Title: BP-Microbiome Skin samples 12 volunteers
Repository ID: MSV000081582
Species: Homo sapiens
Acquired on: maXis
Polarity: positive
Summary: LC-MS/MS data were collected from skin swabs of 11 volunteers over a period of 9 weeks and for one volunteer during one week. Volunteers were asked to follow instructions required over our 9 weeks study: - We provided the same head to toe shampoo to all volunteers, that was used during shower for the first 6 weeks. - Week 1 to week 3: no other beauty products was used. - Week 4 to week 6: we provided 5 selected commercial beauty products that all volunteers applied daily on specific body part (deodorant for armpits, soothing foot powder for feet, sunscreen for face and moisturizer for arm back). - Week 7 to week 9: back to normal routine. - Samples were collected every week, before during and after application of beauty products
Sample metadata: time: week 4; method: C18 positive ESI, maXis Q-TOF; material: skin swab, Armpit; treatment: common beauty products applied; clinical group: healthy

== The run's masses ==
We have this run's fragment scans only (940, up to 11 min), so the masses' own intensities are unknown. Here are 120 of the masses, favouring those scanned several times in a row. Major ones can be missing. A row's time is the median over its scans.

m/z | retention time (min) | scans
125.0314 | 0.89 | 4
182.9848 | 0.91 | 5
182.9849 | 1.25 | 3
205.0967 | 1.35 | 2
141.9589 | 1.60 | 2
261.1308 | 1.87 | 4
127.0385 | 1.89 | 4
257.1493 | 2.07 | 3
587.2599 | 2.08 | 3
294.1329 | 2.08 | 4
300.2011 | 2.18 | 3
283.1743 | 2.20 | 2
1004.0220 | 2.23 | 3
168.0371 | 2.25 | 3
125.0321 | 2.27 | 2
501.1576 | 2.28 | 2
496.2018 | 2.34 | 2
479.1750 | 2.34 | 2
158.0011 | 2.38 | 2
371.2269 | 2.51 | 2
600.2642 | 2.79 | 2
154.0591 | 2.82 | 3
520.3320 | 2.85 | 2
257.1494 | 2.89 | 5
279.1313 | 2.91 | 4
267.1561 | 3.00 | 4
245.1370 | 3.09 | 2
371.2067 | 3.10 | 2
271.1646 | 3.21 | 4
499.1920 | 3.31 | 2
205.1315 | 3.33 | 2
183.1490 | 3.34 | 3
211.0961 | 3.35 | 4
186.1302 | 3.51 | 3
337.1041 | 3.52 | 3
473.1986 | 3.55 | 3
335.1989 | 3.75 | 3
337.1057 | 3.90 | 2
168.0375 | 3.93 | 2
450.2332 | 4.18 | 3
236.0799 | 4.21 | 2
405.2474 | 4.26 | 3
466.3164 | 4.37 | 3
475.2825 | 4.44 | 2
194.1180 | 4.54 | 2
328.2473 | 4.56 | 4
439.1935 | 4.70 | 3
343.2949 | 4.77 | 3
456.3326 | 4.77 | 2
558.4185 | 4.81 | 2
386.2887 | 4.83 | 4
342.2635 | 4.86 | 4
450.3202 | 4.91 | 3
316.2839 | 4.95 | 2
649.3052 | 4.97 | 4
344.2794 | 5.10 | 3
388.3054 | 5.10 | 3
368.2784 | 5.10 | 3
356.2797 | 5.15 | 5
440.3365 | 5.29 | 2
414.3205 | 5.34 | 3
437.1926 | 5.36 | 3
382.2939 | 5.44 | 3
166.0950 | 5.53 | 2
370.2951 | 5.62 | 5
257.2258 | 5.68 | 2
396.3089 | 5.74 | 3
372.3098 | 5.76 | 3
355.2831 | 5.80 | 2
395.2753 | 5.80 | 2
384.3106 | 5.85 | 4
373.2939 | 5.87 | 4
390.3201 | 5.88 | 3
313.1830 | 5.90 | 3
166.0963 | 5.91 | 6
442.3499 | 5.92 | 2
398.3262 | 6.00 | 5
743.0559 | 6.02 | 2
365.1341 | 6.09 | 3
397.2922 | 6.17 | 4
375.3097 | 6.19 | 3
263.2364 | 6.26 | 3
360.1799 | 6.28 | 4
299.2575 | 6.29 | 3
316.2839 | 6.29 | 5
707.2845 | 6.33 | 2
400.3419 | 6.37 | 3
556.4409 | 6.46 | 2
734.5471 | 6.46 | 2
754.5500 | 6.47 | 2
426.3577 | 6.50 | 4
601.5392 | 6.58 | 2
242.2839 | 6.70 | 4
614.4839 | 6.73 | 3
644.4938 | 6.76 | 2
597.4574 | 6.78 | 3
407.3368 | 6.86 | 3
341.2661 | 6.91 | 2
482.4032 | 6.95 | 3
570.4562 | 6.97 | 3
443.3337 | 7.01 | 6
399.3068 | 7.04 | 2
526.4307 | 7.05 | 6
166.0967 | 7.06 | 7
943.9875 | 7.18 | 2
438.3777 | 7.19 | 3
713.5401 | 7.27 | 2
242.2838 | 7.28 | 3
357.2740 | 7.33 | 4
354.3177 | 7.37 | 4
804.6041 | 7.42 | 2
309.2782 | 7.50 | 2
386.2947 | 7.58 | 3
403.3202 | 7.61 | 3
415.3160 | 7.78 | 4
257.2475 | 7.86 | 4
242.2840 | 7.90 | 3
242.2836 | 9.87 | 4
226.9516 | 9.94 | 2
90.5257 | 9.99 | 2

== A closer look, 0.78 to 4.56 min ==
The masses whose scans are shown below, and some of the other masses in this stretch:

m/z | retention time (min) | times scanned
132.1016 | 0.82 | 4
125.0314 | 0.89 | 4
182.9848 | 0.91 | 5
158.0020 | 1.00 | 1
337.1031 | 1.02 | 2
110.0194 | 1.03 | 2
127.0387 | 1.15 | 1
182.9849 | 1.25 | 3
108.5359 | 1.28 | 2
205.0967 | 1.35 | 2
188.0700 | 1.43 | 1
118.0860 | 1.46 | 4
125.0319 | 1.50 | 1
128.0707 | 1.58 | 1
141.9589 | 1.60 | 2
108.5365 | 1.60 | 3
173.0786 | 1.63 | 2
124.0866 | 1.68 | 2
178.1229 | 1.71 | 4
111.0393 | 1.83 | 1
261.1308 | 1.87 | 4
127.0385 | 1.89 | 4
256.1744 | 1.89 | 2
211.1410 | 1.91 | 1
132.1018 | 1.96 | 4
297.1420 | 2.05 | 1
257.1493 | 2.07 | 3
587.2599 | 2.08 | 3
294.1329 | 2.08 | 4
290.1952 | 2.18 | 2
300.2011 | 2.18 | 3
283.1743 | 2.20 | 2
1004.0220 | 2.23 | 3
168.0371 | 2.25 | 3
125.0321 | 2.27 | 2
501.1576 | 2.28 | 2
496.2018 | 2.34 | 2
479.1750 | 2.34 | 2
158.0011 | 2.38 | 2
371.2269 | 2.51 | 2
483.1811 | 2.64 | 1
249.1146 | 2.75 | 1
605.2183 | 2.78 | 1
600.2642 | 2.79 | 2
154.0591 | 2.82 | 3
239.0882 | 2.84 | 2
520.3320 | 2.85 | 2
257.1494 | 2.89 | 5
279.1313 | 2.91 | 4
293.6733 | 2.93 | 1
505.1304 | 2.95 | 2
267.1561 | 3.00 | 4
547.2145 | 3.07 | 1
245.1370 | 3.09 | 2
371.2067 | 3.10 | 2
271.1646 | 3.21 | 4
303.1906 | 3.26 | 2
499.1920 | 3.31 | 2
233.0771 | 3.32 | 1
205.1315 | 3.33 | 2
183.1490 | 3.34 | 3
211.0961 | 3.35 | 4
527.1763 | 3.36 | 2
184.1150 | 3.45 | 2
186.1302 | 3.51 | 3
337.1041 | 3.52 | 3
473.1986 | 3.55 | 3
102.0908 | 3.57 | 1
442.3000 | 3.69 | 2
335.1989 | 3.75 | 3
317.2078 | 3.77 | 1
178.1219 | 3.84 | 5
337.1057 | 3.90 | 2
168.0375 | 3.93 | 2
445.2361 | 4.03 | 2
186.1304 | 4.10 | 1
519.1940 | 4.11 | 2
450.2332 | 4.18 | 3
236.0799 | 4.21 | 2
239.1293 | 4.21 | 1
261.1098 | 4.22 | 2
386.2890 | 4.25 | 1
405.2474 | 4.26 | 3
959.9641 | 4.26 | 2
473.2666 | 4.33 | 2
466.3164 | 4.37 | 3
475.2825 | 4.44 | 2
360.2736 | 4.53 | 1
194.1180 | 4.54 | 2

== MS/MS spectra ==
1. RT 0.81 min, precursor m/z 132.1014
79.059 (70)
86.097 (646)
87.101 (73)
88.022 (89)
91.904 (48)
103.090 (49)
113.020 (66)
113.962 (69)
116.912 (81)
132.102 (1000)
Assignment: Ion C6H14NO2+, likely [M+H]+ of C6H13NO2; structure open. Class: Carboxylic acids and derivatives.
Peak formulas, by exact mass: 86.097 C5H12N+ | 132.102 C6H14NO2+ (precursor)

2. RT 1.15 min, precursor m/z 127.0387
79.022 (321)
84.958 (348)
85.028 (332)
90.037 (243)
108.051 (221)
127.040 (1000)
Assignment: Reads as inorganic or metal-containing ion. A better scan would help confirm this.

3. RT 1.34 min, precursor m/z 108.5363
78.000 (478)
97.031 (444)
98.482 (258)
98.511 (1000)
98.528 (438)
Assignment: Reads as inorganic or metal-containing ion. A better scan would help confirm this.

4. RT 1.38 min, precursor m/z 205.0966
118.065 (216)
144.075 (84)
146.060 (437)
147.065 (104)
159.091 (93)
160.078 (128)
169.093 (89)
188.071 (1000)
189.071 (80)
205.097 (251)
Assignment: [M+H]+ of C11H12N2O2, probably Tryptophan, NC(Cc1c[nH]c2ccccc12)C(=O)O. Class: Indoles and derivatives. A better scan would help confirm this.
Peak formulas, by exact mass: 118.065 C8H8N+ from *c1c[nH]c2ccccc12 | 146.060 C9H8NO+ | 159.091 C10H11N2+ tryptophan immonium | 188.071 C11H10NO2+ | 205.097 C11H13N2O2+ (precursor)
Ranked candidates for C11H12N2O2 [M+H]+: Tryptophan, NC(Cc1c[nH]c2ccccc12)C(=O)O (87%) | none of these (13%)

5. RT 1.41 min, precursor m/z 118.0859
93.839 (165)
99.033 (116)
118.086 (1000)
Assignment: Tentative composition C5H12NO2+. A better scan would help confirm this.

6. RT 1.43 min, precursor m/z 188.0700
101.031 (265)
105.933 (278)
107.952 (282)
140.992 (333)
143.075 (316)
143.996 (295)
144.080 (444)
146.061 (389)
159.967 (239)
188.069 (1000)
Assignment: Composition C11H10NO2+; not identified further. A better scan would help confirm this. Some main peaks are unassigned, so the spectrum may be mixed.

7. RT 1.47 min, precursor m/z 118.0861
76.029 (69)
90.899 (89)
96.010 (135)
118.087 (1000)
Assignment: Tentative composition C5H12NO2+.

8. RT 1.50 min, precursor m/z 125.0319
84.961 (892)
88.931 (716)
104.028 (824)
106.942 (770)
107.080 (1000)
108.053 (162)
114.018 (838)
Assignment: Tentative composition C3H6N2NaO2+. This ion alone may not settle the call.

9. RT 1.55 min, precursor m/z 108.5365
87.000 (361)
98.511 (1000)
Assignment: Reads as inorganic or metal-containing ion. A better scan would help confirm this.

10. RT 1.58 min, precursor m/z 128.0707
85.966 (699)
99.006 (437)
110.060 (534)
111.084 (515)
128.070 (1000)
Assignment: Ion C6H10NO2+, likely [M+H]+ of C6H9NO2; structure open.

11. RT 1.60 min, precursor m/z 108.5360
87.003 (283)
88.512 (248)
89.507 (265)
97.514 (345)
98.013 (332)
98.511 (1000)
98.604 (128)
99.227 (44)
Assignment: Reads as inorganic or metal-containing ion. A better scan would help confirm this.

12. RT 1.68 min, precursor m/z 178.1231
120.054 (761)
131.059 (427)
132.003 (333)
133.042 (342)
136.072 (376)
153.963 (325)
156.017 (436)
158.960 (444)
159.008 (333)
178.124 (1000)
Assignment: Tentative composition C11H16NO+. Some main peaks are unassigned, so the spectrum may be mixed.

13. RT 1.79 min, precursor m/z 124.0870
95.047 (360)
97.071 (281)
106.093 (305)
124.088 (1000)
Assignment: Ion C6H10N3+, likely [M+H]+ of C6H9N3; structure open.

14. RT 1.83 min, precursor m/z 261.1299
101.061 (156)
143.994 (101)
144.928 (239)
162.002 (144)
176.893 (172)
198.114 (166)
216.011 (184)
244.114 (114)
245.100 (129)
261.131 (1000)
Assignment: Tentative composition C10H22NaO6+. This ion alone may not settle the call. Some main peaks are unassigned, so the spectrum may be mixed.

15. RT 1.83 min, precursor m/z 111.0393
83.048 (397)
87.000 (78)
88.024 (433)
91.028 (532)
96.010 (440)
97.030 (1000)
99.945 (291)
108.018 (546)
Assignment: No formula scored well. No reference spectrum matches.

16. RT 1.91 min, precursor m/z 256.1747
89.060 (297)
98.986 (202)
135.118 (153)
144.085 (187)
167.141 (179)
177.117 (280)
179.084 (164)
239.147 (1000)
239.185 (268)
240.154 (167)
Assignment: Composition C10H26NO6+; not identified further. A better scan would help confirm this. Some main peaks are unassigned, so the spectrum may be mixed.

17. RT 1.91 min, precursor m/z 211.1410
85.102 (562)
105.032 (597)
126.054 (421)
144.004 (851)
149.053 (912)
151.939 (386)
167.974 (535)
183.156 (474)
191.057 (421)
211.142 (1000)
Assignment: Small ions: 85.102 C6H13+. No formula scored well. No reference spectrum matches.

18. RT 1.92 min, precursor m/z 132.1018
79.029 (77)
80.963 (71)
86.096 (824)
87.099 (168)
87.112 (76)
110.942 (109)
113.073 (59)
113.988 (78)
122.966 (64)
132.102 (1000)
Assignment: [M+H]+ of C6H13NO2; a weak lead is Leucine, CC(C)CC(N)C(=O)O or something close to it. A better scan would help confirm this.
Peak formulas, by exact mass: 86.096 C5H12N+ | 132.102 C6H14NO2+ (precursor)

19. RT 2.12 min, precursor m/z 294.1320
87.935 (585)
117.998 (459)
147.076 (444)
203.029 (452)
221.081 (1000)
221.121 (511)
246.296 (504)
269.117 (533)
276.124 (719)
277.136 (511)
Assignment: Tentative composition C15H20NO5+. A better scan would help confirm this. Some main peaks are unassigned, so the spectrum may be mixed.

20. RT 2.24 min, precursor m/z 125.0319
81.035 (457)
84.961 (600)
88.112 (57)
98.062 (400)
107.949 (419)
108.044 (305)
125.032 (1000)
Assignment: No formula scored well. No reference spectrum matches.

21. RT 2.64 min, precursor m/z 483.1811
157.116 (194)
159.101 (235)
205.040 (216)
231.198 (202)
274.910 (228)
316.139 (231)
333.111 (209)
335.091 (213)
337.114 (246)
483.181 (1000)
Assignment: Tentative composition C21H32NaO11+. This ion alone may not settle the call.

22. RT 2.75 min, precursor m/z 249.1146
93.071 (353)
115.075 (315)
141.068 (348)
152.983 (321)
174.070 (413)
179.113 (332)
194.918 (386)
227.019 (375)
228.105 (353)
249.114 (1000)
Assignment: Tentative composition C14H17O4+. A better scan would help confirm this. Some main peaks are unassigned, so the spectrum may be mixed.

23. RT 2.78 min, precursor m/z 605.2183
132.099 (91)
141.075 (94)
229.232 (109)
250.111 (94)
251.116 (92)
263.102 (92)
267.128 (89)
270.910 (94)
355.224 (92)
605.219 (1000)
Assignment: Composition C28H38NaO13+; not identified further. This ion alone may not settle the call.

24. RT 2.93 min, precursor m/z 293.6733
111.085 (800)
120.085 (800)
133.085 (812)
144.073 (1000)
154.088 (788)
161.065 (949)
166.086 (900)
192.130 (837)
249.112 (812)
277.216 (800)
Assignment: No formula scored well. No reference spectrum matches.

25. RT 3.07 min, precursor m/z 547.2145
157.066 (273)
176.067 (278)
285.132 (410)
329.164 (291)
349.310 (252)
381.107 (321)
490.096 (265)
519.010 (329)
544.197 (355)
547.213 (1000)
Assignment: Tentative composition C26H36NaO11+. This ion alone may not settle the call. Some main peaks are unassigned, so the spectrum may be mixed.

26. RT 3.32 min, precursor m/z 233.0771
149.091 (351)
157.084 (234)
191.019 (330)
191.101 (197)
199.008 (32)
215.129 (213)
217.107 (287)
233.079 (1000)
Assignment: Tentative composition C11H14NaO4+. This ion alone may not settle the call. Some main peaks are unassigned, so the spectrum may be mixed.

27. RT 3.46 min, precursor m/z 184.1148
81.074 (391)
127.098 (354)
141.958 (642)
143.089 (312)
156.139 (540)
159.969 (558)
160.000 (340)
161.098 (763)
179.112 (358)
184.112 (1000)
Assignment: No formula scored well. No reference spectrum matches.

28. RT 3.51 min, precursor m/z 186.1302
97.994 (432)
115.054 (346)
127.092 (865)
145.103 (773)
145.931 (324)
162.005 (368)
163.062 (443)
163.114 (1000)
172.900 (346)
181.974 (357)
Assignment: No formula scored well. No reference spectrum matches.

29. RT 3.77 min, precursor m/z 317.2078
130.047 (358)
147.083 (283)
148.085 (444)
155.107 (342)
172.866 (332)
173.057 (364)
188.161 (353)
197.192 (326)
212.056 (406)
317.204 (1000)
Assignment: Composition C15H29N2O5+; not identified further. A better scan would help confirm this.

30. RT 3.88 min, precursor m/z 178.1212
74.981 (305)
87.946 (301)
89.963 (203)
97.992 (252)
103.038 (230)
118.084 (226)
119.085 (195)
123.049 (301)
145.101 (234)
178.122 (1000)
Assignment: Tentative composition C11H16NO+. A better scan would help confirm this. Some main peaks are unassigned, so the spectrum may be mixed.

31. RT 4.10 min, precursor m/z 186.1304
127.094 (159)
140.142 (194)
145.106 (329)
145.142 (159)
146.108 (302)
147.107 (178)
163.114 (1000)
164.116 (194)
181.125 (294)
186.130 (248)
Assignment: Small ions: 140.142 C9H18N+. No formula scored well. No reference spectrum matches.

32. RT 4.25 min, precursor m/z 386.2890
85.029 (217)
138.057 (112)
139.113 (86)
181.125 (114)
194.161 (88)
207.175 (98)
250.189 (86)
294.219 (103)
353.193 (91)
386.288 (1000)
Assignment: Small ions: 139.113 C9H15O+, 85.029 C4H5O2+. No formula scored well. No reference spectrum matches.

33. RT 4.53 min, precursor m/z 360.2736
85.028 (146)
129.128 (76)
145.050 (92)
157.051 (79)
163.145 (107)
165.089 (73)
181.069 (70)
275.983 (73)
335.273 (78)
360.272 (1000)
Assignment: Tentative composition C19H38NO5+. A better scan would help confirm this.

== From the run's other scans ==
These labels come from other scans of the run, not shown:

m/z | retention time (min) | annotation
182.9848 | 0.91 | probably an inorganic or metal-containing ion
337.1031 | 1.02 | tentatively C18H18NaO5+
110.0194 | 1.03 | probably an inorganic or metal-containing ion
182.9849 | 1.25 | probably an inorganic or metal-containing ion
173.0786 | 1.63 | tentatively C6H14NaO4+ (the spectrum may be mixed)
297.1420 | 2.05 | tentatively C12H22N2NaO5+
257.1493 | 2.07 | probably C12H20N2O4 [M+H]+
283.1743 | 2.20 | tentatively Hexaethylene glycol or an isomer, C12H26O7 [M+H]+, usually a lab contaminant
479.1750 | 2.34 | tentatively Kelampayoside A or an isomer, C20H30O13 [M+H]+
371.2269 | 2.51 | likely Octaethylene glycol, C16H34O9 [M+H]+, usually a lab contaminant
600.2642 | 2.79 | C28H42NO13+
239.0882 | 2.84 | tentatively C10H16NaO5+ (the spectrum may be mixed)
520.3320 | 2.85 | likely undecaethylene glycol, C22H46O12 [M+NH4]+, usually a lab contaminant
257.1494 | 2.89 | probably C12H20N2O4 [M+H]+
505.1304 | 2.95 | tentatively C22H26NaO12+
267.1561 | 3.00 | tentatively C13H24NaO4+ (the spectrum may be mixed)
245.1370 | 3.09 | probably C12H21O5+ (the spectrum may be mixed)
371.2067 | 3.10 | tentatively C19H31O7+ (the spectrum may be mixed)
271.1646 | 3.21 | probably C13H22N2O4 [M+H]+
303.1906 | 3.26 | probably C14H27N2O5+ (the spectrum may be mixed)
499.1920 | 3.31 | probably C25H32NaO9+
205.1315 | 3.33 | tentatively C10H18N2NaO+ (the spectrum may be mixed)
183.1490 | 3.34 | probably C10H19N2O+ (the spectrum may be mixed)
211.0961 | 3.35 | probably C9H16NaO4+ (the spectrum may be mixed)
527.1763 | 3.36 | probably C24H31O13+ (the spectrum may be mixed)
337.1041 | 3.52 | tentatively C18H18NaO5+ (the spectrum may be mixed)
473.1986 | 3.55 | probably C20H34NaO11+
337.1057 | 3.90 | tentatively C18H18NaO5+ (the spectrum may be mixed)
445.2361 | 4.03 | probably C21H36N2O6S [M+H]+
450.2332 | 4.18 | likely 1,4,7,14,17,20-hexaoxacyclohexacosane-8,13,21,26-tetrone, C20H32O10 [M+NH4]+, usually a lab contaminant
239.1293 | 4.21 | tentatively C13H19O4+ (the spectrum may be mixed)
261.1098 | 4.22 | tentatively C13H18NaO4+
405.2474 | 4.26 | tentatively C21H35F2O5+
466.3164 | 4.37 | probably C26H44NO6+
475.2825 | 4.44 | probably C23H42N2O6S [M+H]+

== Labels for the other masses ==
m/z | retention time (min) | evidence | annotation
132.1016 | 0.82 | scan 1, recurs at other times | probably C6H13NO2 [M+H]+ (perhaps background, or a peak's tail)
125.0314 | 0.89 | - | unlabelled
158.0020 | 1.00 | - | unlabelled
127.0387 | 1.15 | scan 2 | probably an inorganic or metal-containing ion
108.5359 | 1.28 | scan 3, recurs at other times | probably an inorganic or metal-containing ion (perhaps background, or a peak's tail)
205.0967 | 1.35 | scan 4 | likely Tryptophan, C11H12N2O2 [M+H]+
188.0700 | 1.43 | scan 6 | probably C11H10NO2+ (the spectrum may be mixed)
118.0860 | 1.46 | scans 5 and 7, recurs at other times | tentatively C5H12NO2+ (perhaps background, or a peak's tail)
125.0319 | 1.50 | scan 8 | tentatively C3H6N2NaO2+
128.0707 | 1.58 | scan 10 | probably C6H9NO2 [M+H]+
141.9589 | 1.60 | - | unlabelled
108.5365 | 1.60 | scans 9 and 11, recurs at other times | probably an inorganic or metal-containing ion (perhaps background, or a peak's tail)
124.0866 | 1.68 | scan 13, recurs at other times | probably C6H9N3 [M+H]+ (perhaps background, or a peak's tail)
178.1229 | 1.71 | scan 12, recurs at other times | tentatively C11H16NO+ (the spectrum may be mixed) (perhaps background, or a peak's tail)
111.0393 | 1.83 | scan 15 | unlabelled
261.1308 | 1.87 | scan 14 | tentatively C10H22NaO6+ (the spectrum may be mixed)
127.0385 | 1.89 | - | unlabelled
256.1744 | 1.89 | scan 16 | probably C10H26NO6+ (the spectrum may be mixed)
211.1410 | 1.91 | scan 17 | unlabelled
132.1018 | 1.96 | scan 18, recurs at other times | tentatively Leucine or an isomer, C6H13NO2 [M+H]+ (perhaps background, or a peak's tail)
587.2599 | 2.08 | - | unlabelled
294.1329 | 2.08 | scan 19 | tentatively C15H20NO5+ (the spectrum may be mixed)
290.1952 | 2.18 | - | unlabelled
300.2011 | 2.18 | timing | probably [M+NH4]+ of the molecule that gives 283.1743 (tentatively Hexaethylene glycol or an isomer), usually a lab contaminant
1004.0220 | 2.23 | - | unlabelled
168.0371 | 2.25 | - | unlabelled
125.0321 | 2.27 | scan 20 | unlabelled
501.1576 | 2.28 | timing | probably [M+Na]+ of the molecule that gives 479.1750 (tentatively Kelampayoside A or an isomer)
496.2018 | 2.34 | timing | probably [M+NH4]+ of the molecule that gives 479.1750 (tentatively Kelampayoside A or an isomer)
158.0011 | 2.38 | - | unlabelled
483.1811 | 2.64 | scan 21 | tentatively C21H32NaO11+
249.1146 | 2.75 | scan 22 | tentatively C14H17O4+ (the spectrum may be mixed)
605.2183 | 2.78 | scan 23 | probably C28H38NaO13+
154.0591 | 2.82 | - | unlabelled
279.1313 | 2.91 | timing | probably [M+Na]+ of the molecule that gives 257.1494 (C12H20N2O4)
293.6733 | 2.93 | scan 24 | unlabelled
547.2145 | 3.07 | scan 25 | tentatively C26H36NaO11+ (the spectrum may be mixed)
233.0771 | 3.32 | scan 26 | tentatively C11H14NaO4+ (the spectrum may be mixed)
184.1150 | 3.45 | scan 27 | unlabelled
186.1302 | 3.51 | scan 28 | unlabelled
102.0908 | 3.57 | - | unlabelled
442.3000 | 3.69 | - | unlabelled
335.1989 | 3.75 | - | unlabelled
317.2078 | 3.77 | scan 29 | probably C15H29N2O5+
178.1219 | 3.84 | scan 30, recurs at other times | tentatively C11H16NO+ (the spectrum may be mixed) (perhaps background, or a peak's tail)
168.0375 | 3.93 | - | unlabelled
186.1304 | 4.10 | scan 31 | unlabelled
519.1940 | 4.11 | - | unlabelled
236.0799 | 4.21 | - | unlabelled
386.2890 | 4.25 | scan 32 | unlabelled
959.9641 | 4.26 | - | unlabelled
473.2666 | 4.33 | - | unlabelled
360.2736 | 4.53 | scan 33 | tentatively C19H38NO5+
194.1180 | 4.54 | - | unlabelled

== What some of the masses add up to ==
- At 2.20 min, 2 masses probably come from one molecule, tentatively Hexaethylene glycol or an isomer (C12H26O7), usually a lab contaminant: 283.1743 [M+H]+ and 300.2011 [M+NH4]+.
- At 2.34 min, 3 masses probably come from one molecule, tentatively Kelampayoside A or an isomer (C20H30O13): 479.1750 [M+H]+, 501.1576 [M+Na]+ and 496.2018 [M+NH4]+.
- At 2.89 min, 2 masses probably come from one molecule, C12H20N2O4: 257.1494 [M+H]+ and 279.1313 [M+Na]+.